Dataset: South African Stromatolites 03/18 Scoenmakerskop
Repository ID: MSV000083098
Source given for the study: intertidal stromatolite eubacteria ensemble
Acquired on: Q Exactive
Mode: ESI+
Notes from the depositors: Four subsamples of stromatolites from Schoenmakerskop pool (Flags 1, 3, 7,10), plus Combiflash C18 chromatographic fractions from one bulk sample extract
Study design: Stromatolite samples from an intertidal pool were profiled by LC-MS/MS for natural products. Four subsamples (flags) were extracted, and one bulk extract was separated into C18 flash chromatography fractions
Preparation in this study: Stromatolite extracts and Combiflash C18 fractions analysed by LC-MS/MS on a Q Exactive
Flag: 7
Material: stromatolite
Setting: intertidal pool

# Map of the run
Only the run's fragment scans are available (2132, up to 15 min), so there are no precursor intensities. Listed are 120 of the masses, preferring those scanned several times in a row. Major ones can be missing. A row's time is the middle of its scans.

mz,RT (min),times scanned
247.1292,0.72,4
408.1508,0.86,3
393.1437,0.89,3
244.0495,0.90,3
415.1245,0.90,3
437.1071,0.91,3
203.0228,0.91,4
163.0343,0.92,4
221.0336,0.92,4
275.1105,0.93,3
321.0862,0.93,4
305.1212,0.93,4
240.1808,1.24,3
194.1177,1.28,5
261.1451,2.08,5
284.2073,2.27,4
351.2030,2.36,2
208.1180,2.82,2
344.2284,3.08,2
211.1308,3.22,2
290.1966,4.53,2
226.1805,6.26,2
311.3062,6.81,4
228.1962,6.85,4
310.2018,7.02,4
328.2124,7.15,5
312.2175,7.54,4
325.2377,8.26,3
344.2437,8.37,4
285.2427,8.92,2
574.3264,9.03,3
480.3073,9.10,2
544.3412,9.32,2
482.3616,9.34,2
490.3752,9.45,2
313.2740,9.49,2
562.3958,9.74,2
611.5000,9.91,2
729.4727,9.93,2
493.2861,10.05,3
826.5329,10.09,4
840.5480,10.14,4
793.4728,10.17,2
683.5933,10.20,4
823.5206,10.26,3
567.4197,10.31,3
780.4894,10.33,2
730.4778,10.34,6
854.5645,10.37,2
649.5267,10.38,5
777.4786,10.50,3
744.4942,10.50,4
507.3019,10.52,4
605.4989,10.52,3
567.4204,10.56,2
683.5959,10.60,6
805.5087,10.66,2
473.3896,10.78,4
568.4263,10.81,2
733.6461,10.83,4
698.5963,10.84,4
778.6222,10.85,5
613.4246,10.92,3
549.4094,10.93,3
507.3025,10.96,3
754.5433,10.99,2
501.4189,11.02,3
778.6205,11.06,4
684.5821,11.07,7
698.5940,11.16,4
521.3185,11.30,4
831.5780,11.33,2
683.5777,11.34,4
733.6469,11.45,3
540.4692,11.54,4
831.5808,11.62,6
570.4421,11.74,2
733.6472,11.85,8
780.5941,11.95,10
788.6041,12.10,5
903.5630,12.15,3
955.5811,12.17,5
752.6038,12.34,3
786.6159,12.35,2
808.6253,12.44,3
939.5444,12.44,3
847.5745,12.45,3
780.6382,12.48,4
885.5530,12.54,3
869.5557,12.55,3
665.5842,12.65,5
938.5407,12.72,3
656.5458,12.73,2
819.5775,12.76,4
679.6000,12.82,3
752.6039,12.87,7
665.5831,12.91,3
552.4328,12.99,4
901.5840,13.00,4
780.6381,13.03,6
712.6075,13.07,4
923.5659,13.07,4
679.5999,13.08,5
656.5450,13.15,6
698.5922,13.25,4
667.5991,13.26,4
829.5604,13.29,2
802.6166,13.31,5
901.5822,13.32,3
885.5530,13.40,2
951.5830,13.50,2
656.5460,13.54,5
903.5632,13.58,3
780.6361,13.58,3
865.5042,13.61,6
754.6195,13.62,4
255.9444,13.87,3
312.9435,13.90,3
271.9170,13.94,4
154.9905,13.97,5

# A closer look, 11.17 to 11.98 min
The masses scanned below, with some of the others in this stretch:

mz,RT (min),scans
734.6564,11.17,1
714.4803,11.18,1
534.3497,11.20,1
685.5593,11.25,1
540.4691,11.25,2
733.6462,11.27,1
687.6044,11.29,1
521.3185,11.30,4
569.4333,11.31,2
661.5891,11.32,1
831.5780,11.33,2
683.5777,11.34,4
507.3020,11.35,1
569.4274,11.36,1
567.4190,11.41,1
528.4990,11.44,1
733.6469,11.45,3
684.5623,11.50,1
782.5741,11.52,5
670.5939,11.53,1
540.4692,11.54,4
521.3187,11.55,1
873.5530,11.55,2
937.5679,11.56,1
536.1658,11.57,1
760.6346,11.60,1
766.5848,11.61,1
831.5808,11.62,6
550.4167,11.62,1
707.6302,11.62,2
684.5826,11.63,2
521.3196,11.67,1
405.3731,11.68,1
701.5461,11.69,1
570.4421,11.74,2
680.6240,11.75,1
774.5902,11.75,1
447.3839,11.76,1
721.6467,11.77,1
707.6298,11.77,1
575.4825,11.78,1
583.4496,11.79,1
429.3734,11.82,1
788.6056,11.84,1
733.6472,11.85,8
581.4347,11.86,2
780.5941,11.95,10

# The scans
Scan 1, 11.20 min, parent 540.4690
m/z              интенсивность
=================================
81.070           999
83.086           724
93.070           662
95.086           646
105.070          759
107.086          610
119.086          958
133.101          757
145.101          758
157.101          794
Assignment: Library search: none. No formula scored well. Small ions: 157.101 C12H13+, 145.101 C11H13+, 133.101 C10H13+, 119.086 C9H11+, 107.086 C8H11+, 105.070 C8H9+, 95.086 C7H11+, 93.070 C7H9+, 83.086 C6H11+, 81.070 C6H9+.

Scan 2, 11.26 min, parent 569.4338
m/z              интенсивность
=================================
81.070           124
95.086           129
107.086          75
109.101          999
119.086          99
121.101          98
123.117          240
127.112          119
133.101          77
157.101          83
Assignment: The ion is C40H57O2+.
Fragment ions: 157.101: C12H13+ | 133.101: C10H13+ | 127.112: C8H15O+ | 123.117: C9H15+ | 121.101: C9H13+ | 119.086: C9H11+ | 109.101: C8H13+ | 107.086: C8H11+ | 95.086: C7H11+ | 81.070: C6H9+

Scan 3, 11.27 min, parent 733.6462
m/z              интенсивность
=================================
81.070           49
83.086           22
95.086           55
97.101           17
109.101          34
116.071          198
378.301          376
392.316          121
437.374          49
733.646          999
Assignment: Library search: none. Ranked ion formulas (unconfirmed): C45H85N2O5+ 0.44. Small ions: 116.071 C5H10NO2+, 109.101 C8H13+, 95.086 C7H11+, 83.086 C6H11+, 81.070 C6H9+.

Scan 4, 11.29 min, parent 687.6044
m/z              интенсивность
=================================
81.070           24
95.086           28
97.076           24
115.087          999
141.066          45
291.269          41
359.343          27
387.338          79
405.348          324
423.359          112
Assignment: Ion formula probably C43H79N2O4+.
Fragment ions: 423.359: C25H47N2O3+ | 405.348: C25H45N2O2+ | 387.338: C25H43N2O+ | 291.269: C20H35O+ | 141.066: C6H9N2O2+ | 115.087: C5H11N2O+

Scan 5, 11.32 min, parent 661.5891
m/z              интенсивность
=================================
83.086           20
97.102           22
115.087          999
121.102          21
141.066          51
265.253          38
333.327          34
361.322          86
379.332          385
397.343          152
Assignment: Ion C41H77N2O4+, likely [M+H]+ of C41H76N2O4; structure open.
Possible structures for C41H76N2O4 [M+H]+ (probability): CCCCCCCCC=CCCCCCCCC(=O)OC(CCCCCCCCCCCCCCC)CC(=O)NC1CCCNC1=O (in silico), p=12% | not listed, p=88%
Fragment ions: 397.343: C23H45N2O3+ | 379.332: C23H43N2O2+ | 361.322: C23H41N2O+ | 141.066: C6H9N2O2+ | 115.087: C5H11N2O+

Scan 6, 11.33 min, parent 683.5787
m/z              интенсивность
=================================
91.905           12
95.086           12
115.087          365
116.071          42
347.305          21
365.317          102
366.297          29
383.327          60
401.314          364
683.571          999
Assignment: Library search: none. No formula scored well. Small ions: 116.071 C5H10NO2+, 115.087 C5H11N2O+.

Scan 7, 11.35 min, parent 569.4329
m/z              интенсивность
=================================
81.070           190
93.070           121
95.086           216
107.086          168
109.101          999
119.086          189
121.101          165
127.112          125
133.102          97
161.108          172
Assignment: Ion C40H57O2+, likely [M+H]+ of C40H56O2; structure open.
Fragment ions: 133.102: C10H13+ | 127.112: C8H15O+ | 121.101: C9H13+ | 119.086: C9H11+ | 109.101: C8H13+ | 107.086: C8H11+ | 95.086: C7H11+ | 93.070: C7H9+ | 81.070: C6H9+

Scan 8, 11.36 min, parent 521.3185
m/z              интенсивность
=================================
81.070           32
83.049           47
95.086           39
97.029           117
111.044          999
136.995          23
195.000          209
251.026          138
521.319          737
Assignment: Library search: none. No formula scored well. Small ions: 111.044 C6H7O2+, 97.029 C5H5O2+.

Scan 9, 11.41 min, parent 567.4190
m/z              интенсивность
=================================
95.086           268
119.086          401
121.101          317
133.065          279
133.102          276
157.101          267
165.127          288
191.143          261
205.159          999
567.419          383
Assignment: The ion is C40H55O2+. Class: Prenol lipids.
Fragment ions: 567.419: C40H55O2+ precursor | 205.159: C14H21O+ | 191.143: C13H19O+ | 165.127: C11H17O+ | 157.101: C12H13+ | 133.102: C10H13+ | 133.065: C9H9O+ | 121.101: C9H13+ | 119.086: C9H11+ | 95.086: C7H11+

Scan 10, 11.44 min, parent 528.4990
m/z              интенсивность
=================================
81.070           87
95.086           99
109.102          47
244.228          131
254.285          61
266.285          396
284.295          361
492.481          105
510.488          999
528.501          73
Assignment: Ion C32H66NO4+, likely [M+H]+ of C32H65NO4; structure open.
Fragment ions: 528.501: C32H66NO4+ precursor | 510.488: C32H64NO3+ (H2O lost) | 284.295: C18H38NO+ | 266.285: C18H36N+ | 254.285: C17H36N+ | 244.228: C14H30NO2+ | 109.102: C8H13+ | 95.086: C7H11+ | 81.070: C6H9+

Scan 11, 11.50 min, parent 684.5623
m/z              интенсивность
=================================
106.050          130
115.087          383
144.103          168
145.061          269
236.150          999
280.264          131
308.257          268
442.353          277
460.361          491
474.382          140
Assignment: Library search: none. No formula scored well. Small ions: 145.061 C5H9N2O3+, 144.103 C7H14NO2+, 115.087 C5H11N2O+, 106.050 C3H8NO3+.

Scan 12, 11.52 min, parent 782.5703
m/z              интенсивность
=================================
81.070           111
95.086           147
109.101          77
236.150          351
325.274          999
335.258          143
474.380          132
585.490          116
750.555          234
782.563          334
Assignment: Ion formula probably C44H81NO8P+. Class: Glycerophospholipids.
Possible structures for C44H80NO8P [M+H]+ (probability): CCCCCC=CCC=CCC=CCCCCCCCCC(=O)NCCOP(=O)(O)OCC(O)COC(=O)CCCCCCCC=CCCCCCCC, p=5% | not listed, p=95%
Fragment ions: 782.563: C44H81NO8P+ precursor | 585.490: C38H65O4+ | 335.258: C21H35O3+ | 325.274: C20H37O3+ | 236.150: C10H22NO5+ | 109.101: C8H13+ | 95.086: C7H11+ | 81.070: C6H9+

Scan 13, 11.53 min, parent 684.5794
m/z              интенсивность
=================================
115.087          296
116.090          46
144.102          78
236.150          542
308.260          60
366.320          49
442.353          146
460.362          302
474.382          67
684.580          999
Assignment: [M+H]+ of DGTS 30:0, C40H77NO7 (rule-based lipid annotation).
Fragment ions: 684.580: C40H78NO7+ precursor | 474.382: C26H52NO6+ | 460.362: C25H50NO6+ | 442.353: C25H48NO5+ | 308.260: C19H34NO2+ | 236.150: C10H22NO5+ | 144.102: C7H14NO2+

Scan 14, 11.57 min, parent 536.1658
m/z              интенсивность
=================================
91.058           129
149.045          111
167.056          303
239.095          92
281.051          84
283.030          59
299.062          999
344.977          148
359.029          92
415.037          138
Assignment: Reads as siloxane background ion.

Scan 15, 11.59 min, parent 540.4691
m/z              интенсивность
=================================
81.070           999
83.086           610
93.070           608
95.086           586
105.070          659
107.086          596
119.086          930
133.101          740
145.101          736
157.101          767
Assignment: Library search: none. No formula scored well. Small ions: 157.101 C12H13+, 145.101 C11H13+, 133.101 C10H13+, 119.086 C9H11+, 107.086 C8H11+, 105.070 C8H9+, 95.086 C7H11+, 93.070 C7H9+, 83.086 C6H11+, 81.070 C6H9+.

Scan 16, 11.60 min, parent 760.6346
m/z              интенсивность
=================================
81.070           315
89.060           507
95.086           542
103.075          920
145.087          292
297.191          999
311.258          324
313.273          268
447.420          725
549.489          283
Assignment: Ion formula probably C43H86NO9+.
Fragment ions: 313.273: C19H37O3+ | 311.258: C19H35O3+ | 297.191: C13H29O7+ | 145.087: C7H13O3+ | 103.075: C5H11O2+ | 95.086: C7H11+ | 81.070: C6H9+

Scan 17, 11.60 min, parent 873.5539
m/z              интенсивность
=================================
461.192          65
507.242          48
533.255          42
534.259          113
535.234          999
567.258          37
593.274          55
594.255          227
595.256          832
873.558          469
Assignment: Ion C54H73N4O6+, likely [M+H]+ of C54H72N4O6; structure open.
Fragment ions: 873.558: C54H73N4O6+ precursor | 595.256: C34H35N4O6+ | 593.274: C35H37N4O5+ | 535.234: C32H31N4O4+ | 534.259: C30H36N3O6+ | 533.255: C33H33N4O3+ | 461.192: C35H25O+

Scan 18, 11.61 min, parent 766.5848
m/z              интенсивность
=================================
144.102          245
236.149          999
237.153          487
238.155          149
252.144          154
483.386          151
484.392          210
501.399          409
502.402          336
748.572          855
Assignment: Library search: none. No formula scored well. Mass differences fit H2O to 748.572. Small ions: 144.102 C7H14NO2+.

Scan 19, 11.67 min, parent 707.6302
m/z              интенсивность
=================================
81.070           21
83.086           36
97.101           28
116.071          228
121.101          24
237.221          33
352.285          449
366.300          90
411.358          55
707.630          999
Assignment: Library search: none. Ranked ion formulas (unconfirmed): C43H83N2O5+ 0.63. If C43H83N2O5+: fragment formulas: 411.358 C24H47N2O3+, 366.300 C22H40NO3+, 352.285 C21H38NO3+, 237.221 C16H29O+, 121.101 C9H13+, 116.071 C5H10NO2+, 97.101 C7H13+, 83.086 C6H11+, 81.070 C6H9+.

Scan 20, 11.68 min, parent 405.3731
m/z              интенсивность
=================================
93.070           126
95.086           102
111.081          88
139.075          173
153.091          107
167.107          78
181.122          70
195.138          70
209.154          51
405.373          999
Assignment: Formula only (level 4): ion C27H49O2+; adduct uncertain.
Fragment ions: 405.373: C27H49O2+ precursor | 209.154: C13H21O2+ | 195.138: C12H19O2+ | 181.122: C11H17O2+ | 167.107: C10H15O2+ | 153.091: C9H13O2+ | 139.075: C8H11O2+ | 111.081: C7H11O+ | 95.086: C7H11+ | 93.070: C7H9+

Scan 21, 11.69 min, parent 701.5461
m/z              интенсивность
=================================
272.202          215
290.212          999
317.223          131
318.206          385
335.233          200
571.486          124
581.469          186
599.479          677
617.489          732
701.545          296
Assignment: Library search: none. Ranked ion formulas (unconfirmed): C42H73N2O6+ 0.61. If C42H73N2O6+: assigned ions: 617.489 C37H65N2O5+, 599.479 C37H63N2O4+, 581.469 C37H61N2O3+, 335.233 C19H31N2O3+, 318.206 C19H28NO3+, 317.223 C19H29N2O2+, 290.212 C18H28NO2+, 272.202 C18H26NO+.

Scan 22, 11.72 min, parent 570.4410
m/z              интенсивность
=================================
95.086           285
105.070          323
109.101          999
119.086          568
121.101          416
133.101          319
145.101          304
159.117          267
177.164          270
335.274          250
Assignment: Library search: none. No formula scored well. Small ions: 159.117 C12H15+, 145.101 C11H13+, 133.101 C10H13+, 121.101 C9H13+, 119.086 C9H11+, 109.101 C8H13+, 105.070 C8H9+, 95.086 C7H11+.

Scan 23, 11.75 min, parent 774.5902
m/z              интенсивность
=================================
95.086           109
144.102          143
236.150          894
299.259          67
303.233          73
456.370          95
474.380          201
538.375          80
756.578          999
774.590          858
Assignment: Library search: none. No formula scored well. Mass differences fit H2O to 756.578. Small ions: 144.102 C7H14NO2+, 95.086 C7H11+.

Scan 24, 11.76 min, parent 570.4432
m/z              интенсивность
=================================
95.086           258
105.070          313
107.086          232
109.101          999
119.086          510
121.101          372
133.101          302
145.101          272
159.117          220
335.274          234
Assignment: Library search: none. Ranked ion formulas (unconfirmed): C36H61NO2P+ 0.12. Small ions: 159.117 C12H15+, 145.101 C11H13+, 133.101 C10H13+, 121.101 C9H13+, 119.086 C9H11+, 109.101 C8H13+, 107.086 C8H11+, 105.070 C8H9+, 95.086 C7H11+.

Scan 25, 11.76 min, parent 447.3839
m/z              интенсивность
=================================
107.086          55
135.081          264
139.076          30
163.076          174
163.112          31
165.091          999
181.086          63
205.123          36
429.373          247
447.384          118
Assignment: The ion is C29H51O3+. Class: Prenol lipids.
Fragment ions: 447.384: C29H51O3+ precursor | 429.373: C29H49O2+ (H2O lost) | 181.086: C10H13O3+ | 165.091: C10H13O2+ | 163.076: C10H11O2+ | 135.081: C9H11O+ | 107.086: C8H11+

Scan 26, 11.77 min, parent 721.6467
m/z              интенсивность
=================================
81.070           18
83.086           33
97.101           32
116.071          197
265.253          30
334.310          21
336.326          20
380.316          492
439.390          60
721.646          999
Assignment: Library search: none. Ranked ion formulas (unconfirmed): C44H85N2O5+ 0.49. Small ions: 116.071 C5H10NO2+, 97.101 C7H13+, 83.086 C6H11+.

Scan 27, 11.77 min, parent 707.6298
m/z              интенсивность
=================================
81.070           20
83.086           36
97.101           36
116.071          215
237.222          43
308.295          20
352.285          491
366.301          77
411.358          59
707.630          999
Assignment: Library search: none. Ranked ion formulas (unconfirmed): C43H83N2O5+ 0.65. If C43H83N2O5+: peaks explained: 411.358 C24H47N2O3+, 366.301 C22H40NO3+, 352.285 C21H38NO3+, 308.295 C20H38NO+, 237.222 C16H29O+, 116.071 C5H10NO2+, 97.101 C7H13+, 83.086 C6H11+, 81.070 C6H9+.

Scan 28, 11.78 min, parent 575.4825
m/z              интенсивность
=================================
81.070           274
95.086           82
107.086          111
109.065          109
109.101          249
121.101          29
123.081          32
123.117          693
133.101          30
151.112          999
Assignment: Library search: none. Ranked ion formulas (unconfirmed): C40H63O2+ 0.89. If C40H63O2+: assigned ions: 151.112 C10H15O+, 123.117 C9H15+, 109.101 C8H13+, 109.065 C7H9O+, 107.086 C8H11+, 95.086 C7H11+, 81.070 C6H9+.

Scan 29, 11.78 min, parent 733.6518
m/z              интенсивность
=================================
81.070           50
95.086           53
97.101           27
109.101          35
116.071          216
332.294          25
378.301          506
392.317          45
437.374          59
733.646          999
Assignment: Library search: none. No formula scored well. Small ions: 116.071 C5H10NO2+, 109.101 C8H13+, 97.101 C7H13+, 95.086 C7H11+, 81.070 C6H9+.

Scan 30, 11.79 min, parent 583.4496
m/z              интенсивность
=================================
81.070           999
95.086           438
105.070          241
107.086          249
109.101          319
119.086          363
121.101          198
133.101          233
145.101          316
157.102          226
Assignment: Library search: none. Ranked ion formulas (unconfirmed): C41H59O2+ 0.40; C34H64O5P+ 0.16; C36H59N2O4+ 0.08. Small ions: 157.102 C12H13+, 145.101 C11H13+, 133.101 C10H13+, 121.101 C9H13+, 119.086 C9H11+, 109.101 C8H13+, 107.086 C8H11+, 105.070 C8H9+, 95.086 C7H11+, 81.070 C6H9+.

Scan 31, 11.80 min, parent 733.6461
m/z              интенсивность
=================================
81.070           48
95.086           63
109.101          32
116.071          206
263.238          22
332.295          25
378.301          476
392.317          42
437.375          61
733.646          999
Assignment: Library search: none. Ranked ion formulas (unconfirmed): C45H85N2O5+ 0.42. Small ions: 116.071 C5H10NO2+, 109.101 C8H13+, 95.086 C7H11+, 81.070 C6H9+.

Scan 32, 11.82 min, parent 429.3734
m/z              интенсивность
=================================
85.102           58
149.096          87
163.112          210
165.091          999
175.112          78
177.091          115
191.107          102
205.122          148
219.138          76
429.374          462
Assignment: The ion is C29H49O2+.
Fragment ions: 429.374: C29H49O2+ precursor | 219.138: C14H19O2+ | 205.122: C13H17O2+ | 191.107: C12H15O2+ | 177.091: C11H13O2+ | 175.112: C12H15O+ | 165.091: C10H13O2+ | 163.112: C11H15O+ | 149.096: C10H13O+ | 85.102: C6H13+

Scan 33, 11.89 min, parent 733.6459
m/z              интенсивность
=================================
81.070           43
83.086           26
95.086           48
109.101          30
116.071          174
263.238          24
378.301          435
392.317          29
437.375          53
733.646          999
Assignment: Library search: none. Ranked ion formulas (unconfirmed): C45H85N2O5+ 0.40. Small ions: 116.071 C5H10NO2+, 109.101 C8H13+, 95.086 C7H11+, 83.086 C6H11+, 81.070 C6H9+.

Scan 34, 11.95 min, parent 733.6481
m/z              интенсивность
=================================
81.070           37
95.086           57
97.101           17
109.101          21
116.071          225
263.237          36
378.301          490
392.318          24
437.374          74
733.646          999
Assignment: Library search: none. Ranked ion formulas (unconfirmed): C45H85N2O5+ 0.14. Small ions: 116.071 C5H10NO2+, 95.086 C7H11+, 81.070 C6H9+.

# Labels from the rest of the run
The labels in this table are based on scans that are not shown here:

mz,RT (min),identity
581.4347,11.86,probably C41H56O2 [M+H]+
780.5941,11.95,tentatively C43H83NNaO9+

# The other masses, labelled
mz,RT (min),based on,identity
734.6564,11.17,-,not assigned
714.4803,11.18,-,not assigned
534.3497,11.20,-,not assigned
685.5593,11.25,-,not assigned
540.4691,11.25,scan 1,not assigned
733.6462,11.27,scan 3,not assigned
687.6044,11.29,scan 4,tentatively C43H79N2O4+
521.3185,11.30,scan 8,not assigned
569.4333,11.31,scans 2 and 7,probably C40H56O2 [M+H]+
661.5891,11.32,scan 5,probably C41H76N2O4 [M+H]+
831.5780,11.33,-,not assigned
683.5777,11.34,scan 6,not assigned
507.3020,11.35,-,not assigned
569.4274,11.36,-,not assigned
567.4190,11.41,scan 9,C40H55O2+
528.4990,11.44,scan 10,probably C32H65NO4 [M+H]+
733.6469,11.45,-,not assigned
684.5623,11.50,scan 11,not assigned
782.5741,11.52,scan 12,tentatively C44H81NO8P+
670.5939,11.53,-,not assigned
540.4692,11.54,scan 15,not assigned
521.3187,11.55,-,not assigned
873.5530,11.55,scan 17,probably C54H72N4O6 [M+H]+
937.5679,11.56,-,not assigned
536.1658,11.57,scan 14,probably a siloxane background ion
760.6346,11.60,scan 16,tentatively C43H86NO9+
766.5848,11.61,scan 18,not assigned
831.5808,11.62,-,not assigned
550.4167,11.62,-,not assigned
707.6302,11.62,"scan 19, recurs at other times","not assigned (perhaps background, or a peak's tail)"
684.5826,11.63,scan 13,"DGTS 30:0, C40H77NO7 [M+H]+"
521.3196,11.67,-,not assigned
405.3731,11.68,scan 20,C27H49O2+
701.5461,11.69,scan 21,not assigned
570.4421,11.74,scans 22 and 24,not assigned
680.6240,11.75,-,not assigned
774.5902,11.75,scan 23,not assigned
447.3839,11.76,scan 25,C29H51O3+
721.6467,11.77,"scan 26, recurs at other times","not assigned (perhaps background, or a peak's tail)"
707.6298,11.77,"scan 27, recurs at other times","not assigned (perhaps background, or a peak's tail)"
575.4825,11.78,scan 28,not assigned
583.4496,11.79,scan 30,not assigned
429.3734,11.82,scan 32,C29H49O2+
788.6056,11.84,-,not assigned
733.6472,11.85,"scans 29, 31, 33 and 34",not assigned